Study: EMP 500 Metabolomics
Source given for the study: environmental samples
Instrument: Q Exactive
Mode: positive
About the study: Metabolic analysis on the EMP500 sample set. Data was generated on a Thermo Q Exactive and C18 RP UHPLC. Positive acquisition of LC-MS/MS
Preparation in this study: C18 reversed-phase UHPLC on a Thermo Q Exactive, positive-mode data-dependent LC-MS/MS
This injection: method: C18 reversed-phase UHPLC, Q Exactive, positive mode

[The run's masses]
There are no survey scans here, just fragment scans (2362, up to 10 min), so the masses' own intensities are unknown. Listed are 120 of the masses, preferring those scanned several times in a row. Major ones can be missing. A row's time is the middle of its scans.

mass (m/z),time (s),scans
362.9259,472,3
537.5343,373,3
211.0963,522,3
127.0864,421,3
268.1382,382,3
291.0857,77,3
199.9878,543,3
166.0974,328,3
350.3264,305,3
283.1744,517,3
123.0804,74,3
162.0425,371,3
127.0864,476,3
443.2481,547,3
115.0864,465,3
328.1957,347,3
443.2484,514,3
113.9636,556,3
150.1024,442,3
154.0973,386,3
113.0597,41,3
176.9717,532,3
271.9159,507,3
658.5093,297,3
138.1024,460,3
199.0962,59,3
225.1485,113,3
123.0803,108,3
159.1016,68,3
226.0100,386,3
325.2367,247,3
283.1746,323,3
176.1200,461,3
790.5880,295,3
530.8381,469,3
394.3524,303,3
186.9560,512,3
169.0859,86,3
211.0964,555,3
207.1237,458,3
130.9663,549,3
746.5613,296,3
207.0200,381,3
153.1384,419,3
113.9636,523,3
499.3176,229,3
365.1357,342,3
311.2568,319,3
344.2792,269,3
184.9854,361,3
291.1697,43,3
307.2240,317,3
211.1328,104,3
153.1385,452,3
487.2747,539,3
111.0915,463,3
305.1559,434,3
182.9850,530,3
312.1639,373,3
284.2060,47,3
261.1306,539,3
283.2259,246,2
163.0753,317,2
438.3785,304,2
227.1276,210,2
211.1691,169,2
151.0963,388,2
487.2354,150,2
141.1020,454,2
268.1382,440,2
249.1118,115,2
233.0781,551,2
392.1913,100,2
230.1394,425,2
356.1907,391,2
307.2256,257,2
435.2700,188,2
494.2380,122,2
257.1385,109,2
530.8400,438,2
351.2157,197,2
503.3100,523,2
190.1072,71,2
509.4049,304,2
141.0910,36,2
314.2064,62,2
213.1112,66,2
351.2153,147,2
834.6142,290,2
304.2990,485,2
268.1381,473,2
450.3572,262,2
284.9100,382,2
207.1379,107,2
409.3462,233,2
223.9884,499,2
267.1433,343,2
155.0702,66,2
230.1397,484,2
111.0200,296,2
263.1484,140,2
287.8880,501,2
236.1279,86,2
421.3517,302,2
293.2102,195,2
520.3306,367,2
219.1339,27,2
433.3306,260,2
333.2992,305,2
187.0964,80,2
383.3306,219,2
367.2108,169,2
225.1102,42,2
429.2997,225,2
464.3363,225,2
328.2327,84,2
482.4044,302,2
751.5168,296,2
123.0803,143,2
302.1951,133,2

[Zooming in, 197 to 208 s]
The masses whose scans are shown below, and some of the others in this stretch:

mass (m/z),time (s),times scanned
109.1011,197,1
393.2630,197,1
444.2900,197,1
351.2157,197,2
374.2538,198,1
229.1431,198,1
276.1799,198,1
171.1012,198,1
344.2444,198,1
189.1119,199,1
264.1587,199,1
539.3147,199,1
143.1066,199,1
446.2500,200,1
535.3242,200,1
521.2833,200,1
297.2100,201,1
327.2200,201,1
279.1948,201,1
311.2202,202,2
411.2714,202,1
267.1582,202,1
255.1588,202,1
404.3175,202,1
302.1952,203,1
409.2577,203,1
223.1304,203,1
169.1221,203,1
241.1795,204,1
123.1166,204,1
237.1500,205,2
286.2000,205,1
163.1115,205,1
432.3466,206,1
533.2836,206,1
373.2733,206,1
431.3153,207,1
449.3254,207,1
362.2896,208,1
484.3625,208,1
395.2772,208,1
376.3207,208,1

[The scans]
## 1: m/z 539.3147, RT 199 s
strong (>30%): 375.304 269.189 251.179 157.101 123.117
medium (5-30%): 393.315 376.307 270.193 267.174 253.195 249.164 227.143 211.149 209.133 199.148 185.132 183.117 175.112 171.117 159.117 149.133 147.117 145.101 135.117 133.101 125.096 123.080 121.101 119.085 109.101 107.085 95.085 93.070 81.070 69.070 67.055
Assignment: Formula candidates: C36H43O4+, score 0.63; C28H47N2O6S+, score 0.14. Under C36H43O4+: assigned product ions: 375.304 C28H39+, 269.189 C19H25O+, 267.174 C19H23O+, 253.195 C19H25+, 251.179 C19H23+, 249.164 C19H21+, 227.143 C16H19O+, 211.149 C16H19+, 209.133 C16H17+, 199.148 C15H19+, 185.132 C14H17+, 183.117 C14H15+, 175.112 C12H15O+, 171.117 C13H15+, 159.117 C12H15+, 157.101 C12H13+, 149.133 C11H17+, 147.117 C11H15+, 145.101 C11H13+, 135.117 C10H15+, 133.101 C10H13+, 125.096 C8H13O+, 123.117 C9H15+, 123.080 C8H11O+, 121.101 C9H13+, 119.085 C9H11+, 109.101 C8H13+, 107.085 C8H11+, 95.085 C7H11+, 93.070 C7H9+, 81.070 C6H9+, 69.070 C5H9+, 67.055 C5H7+. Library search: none.

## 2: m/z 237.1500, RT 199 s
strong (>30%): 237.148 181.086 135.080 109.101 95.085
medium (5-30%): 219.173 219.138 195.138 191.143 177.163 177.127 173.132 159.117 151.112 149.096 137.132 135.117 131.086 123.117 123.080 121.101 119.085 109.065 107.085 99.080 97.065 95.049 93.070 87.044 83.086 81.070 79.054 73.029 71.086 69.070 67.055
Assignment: Small ions: 173.132 C13H17+, 159.117 C12H15+, 151.112 C10H15O+, 149.096 C10H13O+, 137.132 C10H17+, 135.117 C10H15+, 135.080 C9H11O+, 131.086 C10H11+, 123.117 C9H15+, 123.080 C8H11O+, 121.101 C9H13+, 119.085 C9H11+, 109.101 C8H13+, 109.065 C7H9O+, 107.085 C8H11+, 99.080 C6H11O+, 97.065 C6H9O+, 95.085 C7H11+, 95.049 C6H7O+, 93.070 C7H9+, 87.044 C4H7O2+, 83.086 C6H11+, 81.070 C6H9+, 79.054 C6H7+, 73.029 C3H5O2+, 71.086 C5H11+, 69.070 C5H9+, 67.055 C5H7+. No confident formula. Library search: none.

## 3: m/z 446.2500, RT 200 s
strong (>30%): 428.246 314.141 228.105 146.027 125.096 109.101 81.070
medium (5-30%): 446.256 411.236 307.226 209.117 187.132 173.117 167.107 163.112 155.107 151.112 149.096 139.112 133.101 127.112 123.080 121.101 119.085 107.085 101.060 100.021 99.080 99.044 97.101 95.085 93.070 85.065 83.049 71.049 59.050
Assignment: Best ion formula, uncertain: C23H37NNaO6+. This ion alone may not settle the call. Confidence 0.57.
Fragment ions: 59.050 C3H7O+ | 71.049 C4H7O+ | 81.070 C6H9+ | 83.049 C5H7O+ | 85.065 C5H9O+ | 93.070 C7H9+ | 95.085 C7H11+ | 97.101 C7H13+ | 99.044 C5H7O2+ | 99.080 C6H11O+ | 101.060 C5H9O2+ | 107.085 C8H11+ | 109.101 C8H13+ | 119.085 C9H11+ | 121.101 C9H13+ | 123.080 C8H11O+ | 125.096 C8H13O+ | 127.112 C8H15O+ | 133.101 C10H13+ | 139.112 C9H15O+ | 149.096 C10H13O+ | 151.112 C10H15O+ | 155.107 C9H15O2+ | 163.112 C11H15O+ | 167.107 C10H15O2+ | 173.117 C9H17O3+ | 187.132 C10H19O3+ | 209.117 C12H17O3+ | 307.226 C19H31O3+ | 446.256 precursor

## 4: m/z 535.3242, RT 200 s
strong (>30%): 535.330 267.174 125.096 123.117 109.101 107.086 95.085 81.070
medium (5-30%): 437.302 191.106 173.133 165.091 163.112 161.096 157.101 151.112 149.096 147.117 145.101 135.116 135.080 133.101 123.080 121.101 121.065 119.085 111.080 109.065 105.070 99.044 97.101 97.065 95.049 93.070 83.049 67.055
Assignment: Small ions: 173.133 C13H17+, 163.112 C11H15O+, 157.101 C12H13+, 151.112 C10H15O+, 149.096 C10H13O+, 147.117 C11H15+, 145.101 C11H13+, 135.116 C10H15+, 135.080 C9H11O+, 133.101 C10H13+, 125.096 C8H13O+, 123.117 C9H15+, 123.080 C8H11O+, 121.101 C9H13+, 121.065 C8H9O+, 119.085 C9H11+, 111.080 C7H11O+, 109.101 C8H13+, 109.065 C7H9O+, 107.086 C8H11+, 105.070 C8H9+, 99.044 C5H7O2+, 97.101 C7H13+, 97.065 C6H9O+, 95.085 C7H11+, 95.049 C6H7O+, 93.070 C7H9+, 83.049 C5H7O+, 81.070 C6H9+, 67.055 C5H7+. Formula candidates: C30H47O8+, score 0.26. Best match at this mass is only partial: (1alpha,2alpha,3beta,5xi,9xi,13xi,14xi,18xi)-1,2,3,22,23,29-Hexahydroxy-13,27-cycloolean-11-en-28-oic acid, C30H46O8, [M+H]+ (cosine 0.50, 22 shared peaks). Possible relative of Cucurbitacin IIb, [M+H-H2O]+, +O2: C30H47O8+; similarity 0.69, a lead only.

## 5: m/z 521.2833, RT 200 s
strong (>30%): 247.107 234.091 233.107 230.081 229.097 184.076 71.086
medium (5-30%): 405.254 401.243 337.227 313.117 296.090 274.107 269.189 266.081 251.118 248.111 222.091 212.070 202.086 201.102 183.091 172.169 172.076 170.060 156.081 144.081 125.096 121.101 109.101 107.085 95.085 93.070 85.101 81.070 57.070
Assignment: Small ions: 156.081 C11H10N+, 144.081 C10H10N+, 125.096 C8H13O+, 121.101 C9H13+, 109.101 C8H13+, 107.085 C8H11+, 95.085 C7H11+, 93.070 C7H9+, 85.101 C6H13+, 81.070 C6H9+, 71.086 C5H11+, 57.070 C4H9+. No confident formula. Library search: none.

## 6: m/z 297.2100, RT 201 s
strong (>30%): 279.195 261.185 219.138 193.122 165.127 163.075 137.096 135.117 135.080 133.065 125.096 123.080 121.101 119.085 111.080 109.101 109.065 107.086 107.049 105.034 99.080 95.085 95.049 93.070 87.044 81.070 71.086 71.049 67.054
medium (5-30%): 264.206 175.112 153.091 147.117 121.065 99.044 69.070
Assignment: Small ions: 147.117 C11H15+, 135.117 C10H15+, 121.101 C9H13+, 119.085 C9H11+, 109.101 C8H13+, 107.086 C8H11+, 95.085 C7H11+, 95.049 C6H7O+, 93.070 C7H9+, 87.044 C4H7O2+, 81.070 C6H9+, 71.086 C5H11+, 71.049 C4H7O+, 69.070 C5H9+, 67.054 C5H7+. No confident formula. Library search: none.

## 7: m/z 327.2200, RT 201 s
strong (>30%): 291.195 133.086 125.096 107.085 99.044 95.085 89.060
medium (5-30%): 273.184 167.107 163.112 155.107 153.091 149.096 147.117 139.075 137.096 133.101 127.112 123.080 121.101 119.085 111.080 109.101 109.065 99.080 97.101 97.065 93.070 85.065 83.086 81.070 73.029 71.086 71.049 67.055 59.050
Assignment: Small ions: 163.112 C11H15O+, 149.096 C10H13O+, 147.117 C11H15+, 137.096 C9H13O+, 133.101 C10H13+, 127.112 C8H15O+, 125.096 C8H13O+, 123.080 C8H11O+, 121.101 C9H13+, 119.085 C9H11+, 111.080 C7H11O+, 109.101 C8H13+, 109.065 C7H9O+, 107.085 C8H11+, 99.080 C6H11O+, 99.044 C5H7O2+, 97.101 C7H13+, 97.065 C6H9O+, 95.085 C7H11+, 93.070 C7H9+, 89.060 C4H9O2+, 85.065 C5H9O+, 83.086 C6H11+, 81.070 C6H9+, 73.029 C3H5O2+, 71.086 C5H11+, 71.049 C4H7O+, 67.055 C5H7+, 59.050 C3H7O+. No confident formula. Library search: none.

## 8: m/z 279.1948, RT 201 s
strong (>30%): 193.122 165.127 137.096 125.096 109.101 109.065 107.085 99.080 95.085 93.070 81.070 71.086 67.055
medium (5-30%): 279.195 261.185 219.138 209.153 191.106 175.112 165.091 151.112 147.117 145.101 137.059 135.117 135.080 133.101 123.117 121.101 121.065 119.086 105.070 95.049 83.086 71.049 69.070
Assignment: Composition C17H27O3+; not identified further. Confidence 0.98.
Fragment ions: 67.055 C5H7+ | 69.070 C5H9+ | 71.049 C4H7O+ | 71.086 C5H11+ | 81.070 C6H9+ | 83.086 C6H11+ | 93.070 C7H9+ | 95.049 C6H7O+ | 95.085 C7H11+ | 99.080 C6H11O+ | 105.070 C8H9+ | 107.085 C8H11+ | 109.065 C7H9O+ | 109.101 C8H13+ | 119.086 C9H11+ | 121.065 C8H9O+ | 121.101 C9H13+ | 123.117 C9H15+ | 125.096 C8H13O+ | 133.101 C10H13+ | 135.080 C9H11O+ | 135.117 C10H15+ | 137.059 C8H9O2+ | 137.096 C9H13O+ | 145.101 C11H13+ | 147.117 C11H15+ | 151.112 C10H15O+ | 165.091 C10H13O2+ | 165.127 C11H17O+ | 175.112 C12H15O+ | 191.106 C12H15O2+ (loss of C5H12O) | 193.122 C12H17O2+ (loss of C5H10O) | 209.153 C13H21O2+ (loss of C4H6O) | 219.138 C14H19O2+ (loss of C3H8O) | 261.185 C17H25O2+ (loss of H2O) | 279.195 precursor

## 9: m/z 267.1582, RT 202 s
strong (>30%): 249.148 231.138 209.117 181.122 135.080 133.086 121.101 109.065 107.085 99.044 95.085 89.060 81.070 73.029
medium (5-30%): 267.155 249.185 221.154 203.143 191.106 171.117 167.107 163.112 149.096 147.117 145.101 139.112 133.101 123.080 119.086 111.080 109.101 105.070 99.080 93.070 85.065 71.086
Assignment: Best ion formula, uncertain: C15H23O4+. Confidence 0.81.
Fragment ions: 71.086 C5H11+ | 73.029 C3H5O2+ | 81.070 C6H9+ | 85.065 C5H9O+ | 93.070 C7H9+ | 95.085 C7H11+ | 99.044 C5H7O2+ | 99.080 C6H11O+ | 105.070 C8H9+ | 107.085 C8H11+ | 109.065 C7H9O+ | 109.101 C8H13+ | 111.080 C7H11O+ | 119.086 C9H11+ | 121.101 C9H13+ | 123.080 C8H11O+ | 133.101 C10H13+ | 135.080 C9H11O+ | 139.112 C9H15O+ | 145.101 C11H13+ | 147.117 C11H15+ | 149.096 C10H13O+ | 163.112 C11H15O+ | 167.107 C10H15O2+ | 171.117 C13H15+ | 181.122 C11H17O2+ (loss of C4H6O2) | 191.106 C12H15O2+ (loss of C3H8O2) | 203.143 C14H19O+ (loss of CH2O2 + H2O) | 209.117 C12H17O3+ (loss of C3H6O) | 221.154 C14H21O2+ (loss of CH2O2) | 231.138 C15H19O2+ (loss of 2 H2O) | 249.148 C15H21O3+ (loss of H2O)

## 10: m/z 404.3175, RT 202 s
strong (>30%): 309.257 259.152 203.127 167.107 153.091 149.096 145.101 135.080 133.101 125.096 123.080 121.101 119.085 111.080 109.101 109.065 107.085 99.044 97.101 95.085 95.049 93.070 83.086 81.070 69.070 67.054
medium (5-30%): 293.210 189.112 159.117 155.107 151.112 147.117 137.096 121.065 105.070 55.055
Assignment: Small ions: 159.117 C12H15+, 155.107 C9H15O2+, 151.112 C10H15O+, 149.096 C10H13O+, 147.117 C11H15+, 145.101 C11H13+, 137.096 C9H13O+, 135.080 C9H11O+, 133.101 C10H13+, 125.096 C8H13O+, 123.080 C8H11O+, 121.101 C9H13+, 121.065 C8H9O+, 119.085 C9H11+, 111.080 C7H11O+, 109.101 C8H13+, 109.065 C7H9O+, 107.085 C8H11+, 105.070 C8H9+, 99.044 C5H7O2+, 97.101 C7H13+, 95.085 C7H11+, 95.049 C6H7O+, 93.070 C7H9+, 83.086 C6H11+, 81.070 C6H9+, 69.070 C5H9+, 67.054 C5H7+, 55.055 C4H7+. Formula candidates: C22H46NO3S+, score 0.11. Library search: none.

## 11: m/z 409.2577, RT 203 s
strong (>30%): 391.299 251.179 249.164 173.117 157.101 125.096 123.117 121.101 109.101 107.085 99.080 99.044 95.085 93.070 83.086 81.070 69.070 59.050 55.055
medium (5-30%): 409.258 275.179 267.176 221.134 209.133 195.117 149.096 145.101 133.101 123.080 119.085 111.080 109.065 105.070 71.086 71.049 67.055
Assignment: Best ion formula, uncertain: C23H37O6+. Confidence 0.59.
Fragment ions: 55.055 C4H7+ | 59.050 C3H7O+ | 67.055 C5H7+ | 69.070 C5H9+ | 71.049 C4H7O+ | 71.086 C5H11+ | 81.070 C6H9+ | 83.086 C6H11+ | 93.070 C7H9+ | 95.085 C7H11+ | 99.044 C5H7O2+ | 99.080 C6H11O+ | 105.070 C8H9+ | 107.085 C8H11+ | 109.065 C7H9O+ | 109.101 C8H13+ | 111.080 C7H11O+ | 119.085 C9H11+ | 121.101 C9H13+ | 123.080 C8H11O+ | 123.117 C9H15+ | 125.096 C8H13O+ | 133.101 C10H13+ | 145.101 C11H13+ | 149.096 C10H13O+ | 157.101 C12H13+ | 173.117 C9H17O3+ | 195.117 C15H15+ | 209.133 C16H17+ | 275.179 C21H23+ | 409.258 precursor

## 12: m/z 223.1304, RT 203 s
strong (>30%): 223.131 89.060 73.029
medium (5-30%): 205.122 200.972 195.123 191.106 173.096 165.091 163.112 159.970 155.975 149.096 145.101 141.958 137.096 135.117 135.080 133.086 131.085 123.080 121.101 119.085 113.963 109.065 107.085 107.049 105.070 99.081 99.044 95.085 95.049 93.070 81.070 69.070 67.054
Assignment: Best ion formula, uncertain: C11H20NaO3+. This spectrum alone may not be enough to confirm it. Confidence 0.79.
Fragment ions: 67.054 C5H7+ | 69.070 C5H9+ | 73.029 C3H5O2+ | 81.070 C6H9+ | 93.070 C7H9+ | 95.049 C6H7O+ | 95.085 C7H11+ | 99.044 C5H7O2+ | 99.081 C6H11O+ | 105.070 C8H9+ | 107.049 C7H7O+ | 107.085 C8H11+ | 109.065 C7H9O+ | 119.085 C9H11+ | 121.101 C9H13+ | 123.080 C8H11O+ | 131.085 C10H11+ | 135.080 C9H11O+ | 135.117 C10H15+ | 137.096 C9H13O+ | 145.101 C11H13+ | 149.096 C10H13O+ | 163.112 C11H15O+ | 223.131 precursor

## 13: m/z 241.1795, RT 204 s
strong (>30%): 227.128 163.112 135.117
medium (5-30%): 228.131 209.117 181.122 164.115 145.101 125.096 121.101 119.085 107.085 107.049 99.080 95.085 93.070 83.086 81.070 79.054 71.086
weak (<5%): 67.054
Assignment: Composition C14H25O3+; not identified further. Confidence 0.98.
Fragment ions: 67.054 C5H7+ | 71.086 C5H11+ | 79.054 C6H7+ | 81.070 C6H9+ | 83.086 C6H11+ | 93.070 C7H9+ | 95.085 C7H11+ | 99.080 C6H11O+ | 107.049 C7H7O+ | 107.085 C8H11+ | 119.085 C9H11+ | 121.101 C9H13+ | 125.096 C8H13O+ | 135.117 C10H15+ | 145.101 C11H13+ | 163.112 C11H15O+ | 181.122 C11H17O2+ (loss of C3H8O)

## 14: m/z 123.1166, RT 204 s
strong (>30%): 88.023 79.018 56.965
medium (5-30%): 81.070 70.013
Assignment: Best ion formula, uncertain: C9H15+. Some main peaks are unassigned, so the spectrum may be mixed.

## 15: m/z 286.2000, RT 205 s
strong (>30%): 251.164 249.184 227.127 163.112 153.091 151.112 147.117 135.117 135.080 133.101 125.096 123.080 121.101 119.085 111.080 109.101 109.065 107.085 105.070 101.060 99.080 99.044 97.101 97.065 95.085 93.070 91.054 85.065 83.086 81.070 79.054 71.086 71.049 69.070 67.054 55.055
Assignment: Best ion formula, uncertain: C15H28NO4+. A better scan would help confirm this. Confidence 0.77.
Fragment ions: 55.055 C4H7+ | 67.054 C5H7+ | 69.070 C5H9+ | 71.049 C4H7O+ | 71.086 C5H11+ | 79.054 C6H7+ | 81.070 C6H9+ | 83.086 C6H11+ | 85.065 C5H9O+ | 91.054 C7H7+ | 93.070 C7H9+ | 95.085 C7H11+ | 97.065 C6H9O+ | 97.101 C7H13+ | 99.044 C5H7O2+ | 99.080 C6H11O+ | 101.060 C5H9O2+ | 105.070 C8H9+ | 107.085 C8H11+ | 109.065 C7H9O+ | 109.101 C8H13+ | 111.080 C7H11O+ | 119.085 C9H11+ | 121.101 C9H13+ | 123.080 C8H11O+ | 125.096 C8H13O+ | 133.101 C10H13+ | 135.080 C9H11O+ | 135.117 C10H15+ | 147.117 C11H15+ | 151.112 C10H15O+ | 153.091 C9H13O2+ | 227.127 C12H19O4+ (loss of C3H9N) | 251.164 C15H23O3+ (loss of H2O + NH3)

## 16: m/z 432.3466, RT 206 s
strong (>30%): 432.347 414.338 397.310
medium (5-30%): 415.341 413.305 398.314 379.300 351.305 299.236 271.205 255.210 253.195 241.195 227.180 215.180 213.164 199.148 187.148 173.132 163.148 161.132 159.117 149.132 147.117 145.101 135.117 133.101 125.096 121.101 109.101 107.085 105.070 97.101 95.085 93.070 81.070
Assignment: Composition C27H46NO3+; not identified further. Confidence 0.98. Likely class: Steroids and steroid derivatives.
Fragment ions: 81.070 C6H9+ | 93.070 C7H9+ | 95.085 C7H11+ | 97.101 C7H13+ | 105.070 C8H9+ | 107.085 C8H11+ | 109.101 C8H13+ | 121.101 C9H13+ | 125.096 C8H13O+ | 133.101 C10H13+ | 135.117 C10H15+ | 145.101 C11H13+ | 147.117 C11H15+ | 149.132 C11H17+ | 159.117 C12H15+ | 161.132 C12H17+ | 163.148 C12H19+ | 173.132 C13H17+ | 187.148 C14H19+ | 199.148 C15H19+ | 213.164 C16H21+ | 215.180 C16H23+ | 227.180 C17H23+ | 241.195 C18H25+ | 255.210 C19H27+ | 271.205 C19H27O+ | 299.236 C21H31O+ | 351.305 C26H39+ | 379.300 C27H39O+ (loss of 2 H2O + NH3) | 397.310 C27H41O2+ (loss of H2O + NH3) | 414.338 C27H44NO2+ (loss of H2O) | 432.347 precursor

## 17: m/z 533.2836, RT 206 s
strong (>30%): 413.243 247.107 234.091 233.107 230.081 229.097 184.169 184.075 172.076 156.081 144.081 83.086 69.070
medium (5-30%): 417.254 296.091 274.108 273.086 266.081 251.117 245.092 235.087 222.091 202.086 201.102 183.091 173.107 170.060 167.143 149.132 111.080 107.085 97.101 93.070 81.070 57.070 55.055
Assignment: Small ions: 173.107 C11H13N2+, 167.143 C11H19O+, 156.081 C11H10N+, 149.132 C11H17+, 144.081 C10H10N+, 111.080 C7H11O+, 107.085 C8H11+, 97.101 C7H13+, 93.070 C7H9+, 83.086 C6H11+, 81.070 C6H9+, 69.070 C5H9+, 57.070 C4H9+, 55.055 C4H7+. No confident formula. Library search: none.

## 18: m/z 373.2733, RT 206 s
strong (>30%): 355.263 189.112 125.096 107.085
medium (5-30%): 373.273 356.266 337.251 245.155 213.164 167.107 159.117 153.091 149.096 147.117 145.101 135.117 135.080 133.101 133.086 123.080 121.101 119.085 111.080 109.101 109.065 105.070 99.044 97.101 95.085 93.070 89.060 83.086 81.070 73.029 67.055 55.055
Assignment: Composition C24H37O3+; not identified further. Confidence 0.99.
Fragment ions: 55.055 C4H7+ | 67.055 C5H7+ | 73.029 C3H5O2+ | 81.070 C6H9+ | 83.086 C6H11+ | 93.070 C7H9+ | 95.085 C7H11+ | 97.101 C7H13+ | 99.044 C5H7O2+ | 105.070 C8H9+ | 107.085 C8H11+ | 109.065 C7H9O+ | 109.101 C8H13+ | 111.080 C7H11O+ | 119.085 C9H11+ | 121.101 C9H13+ | 123.080 C8H11O+ | 125.096 C8H13O+ | 133.101 C10H13+ | 135.080 C9H11O+ | 135.117 C10H15+ | 145.101 C11H13+ | 147.117 C11H15+ | 149.096 C10H13O+ | 153.091 C9H13O2+ | 159.117 C12H15+ | 167.107 C10H15O2+ | 213.164 C16H21+ | 337.251 C24H33O+ (loss of 2 H2O) | 355.263 C24H35O2+ (loss of H2O) | 373.273 precursor

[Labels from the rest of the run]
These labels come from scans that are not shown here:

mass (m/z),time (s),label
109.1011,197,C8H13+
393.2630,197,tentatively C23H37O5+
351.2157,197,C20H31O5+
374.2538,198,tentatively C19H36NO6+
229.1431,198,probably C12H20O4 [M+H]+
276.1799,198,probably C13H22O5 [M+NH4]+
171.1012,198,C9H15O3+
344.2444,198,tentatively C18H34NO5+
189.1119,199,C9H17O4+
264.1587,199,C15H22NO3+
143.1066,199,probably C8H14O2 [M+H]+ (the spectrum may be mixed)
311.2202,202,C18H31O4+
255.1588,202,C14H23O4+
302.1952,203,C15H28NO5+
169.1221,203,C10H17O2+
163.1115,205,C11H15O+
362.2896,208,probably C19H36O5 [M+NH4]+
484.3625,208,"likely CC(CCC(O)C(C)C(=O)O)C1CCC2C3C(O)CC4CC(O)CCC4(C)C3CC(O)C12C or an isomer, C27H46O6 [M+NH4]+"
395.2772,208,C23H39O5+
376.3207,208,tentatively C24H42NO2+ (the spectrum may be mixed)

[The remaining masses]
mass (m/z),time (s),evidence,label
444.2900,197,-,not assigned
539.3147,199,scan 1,not assigned
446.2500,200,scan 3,tentatively C23H37NNaO6+
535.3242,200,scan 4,not assigned
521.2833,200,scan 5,not assigned
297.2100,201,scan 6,not assigned
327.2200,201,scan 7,not assigned
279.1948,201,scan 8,C17H27O3+
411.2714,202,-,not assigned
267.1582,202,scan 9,tentatively C15H23O4+
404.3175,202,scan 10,not assigned
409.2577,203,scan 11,tentatively C23H37O6+
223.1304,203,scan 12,tentatively C11H20NaO3+
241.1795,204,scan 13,C14H25O3+
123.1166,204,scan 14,tentatively C9H15+ (the spectrum may be mixed)
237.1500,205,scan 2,not assigned
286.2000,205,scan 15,tentatively C15H28NO4+
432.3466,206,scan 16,C27H46NO3+
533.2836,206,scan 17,not assigned
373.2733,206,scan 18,C24H37O3+
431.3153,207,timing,probably [M+H-2H2O]+ of the molecule that gives 484.3625 (C27H46O6)
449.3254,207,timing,probably [M+H-H2O]+ of the molecule that gives 484.3625 (C27H46O6)

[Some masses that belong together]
- At 208 s, 3 masses probably come from one molecule, likely CC(CCC(O)C(C)C(=O)O)C1CCC2C3C(O)CC4CC(O)CCC4(C)C3CC(O)C12C or an isomer (C27H46O6): 484.3625 [M+NH4]+, 449.3254 [M+H-H2O]+ and 431.3153 [M+H-2H2O]+.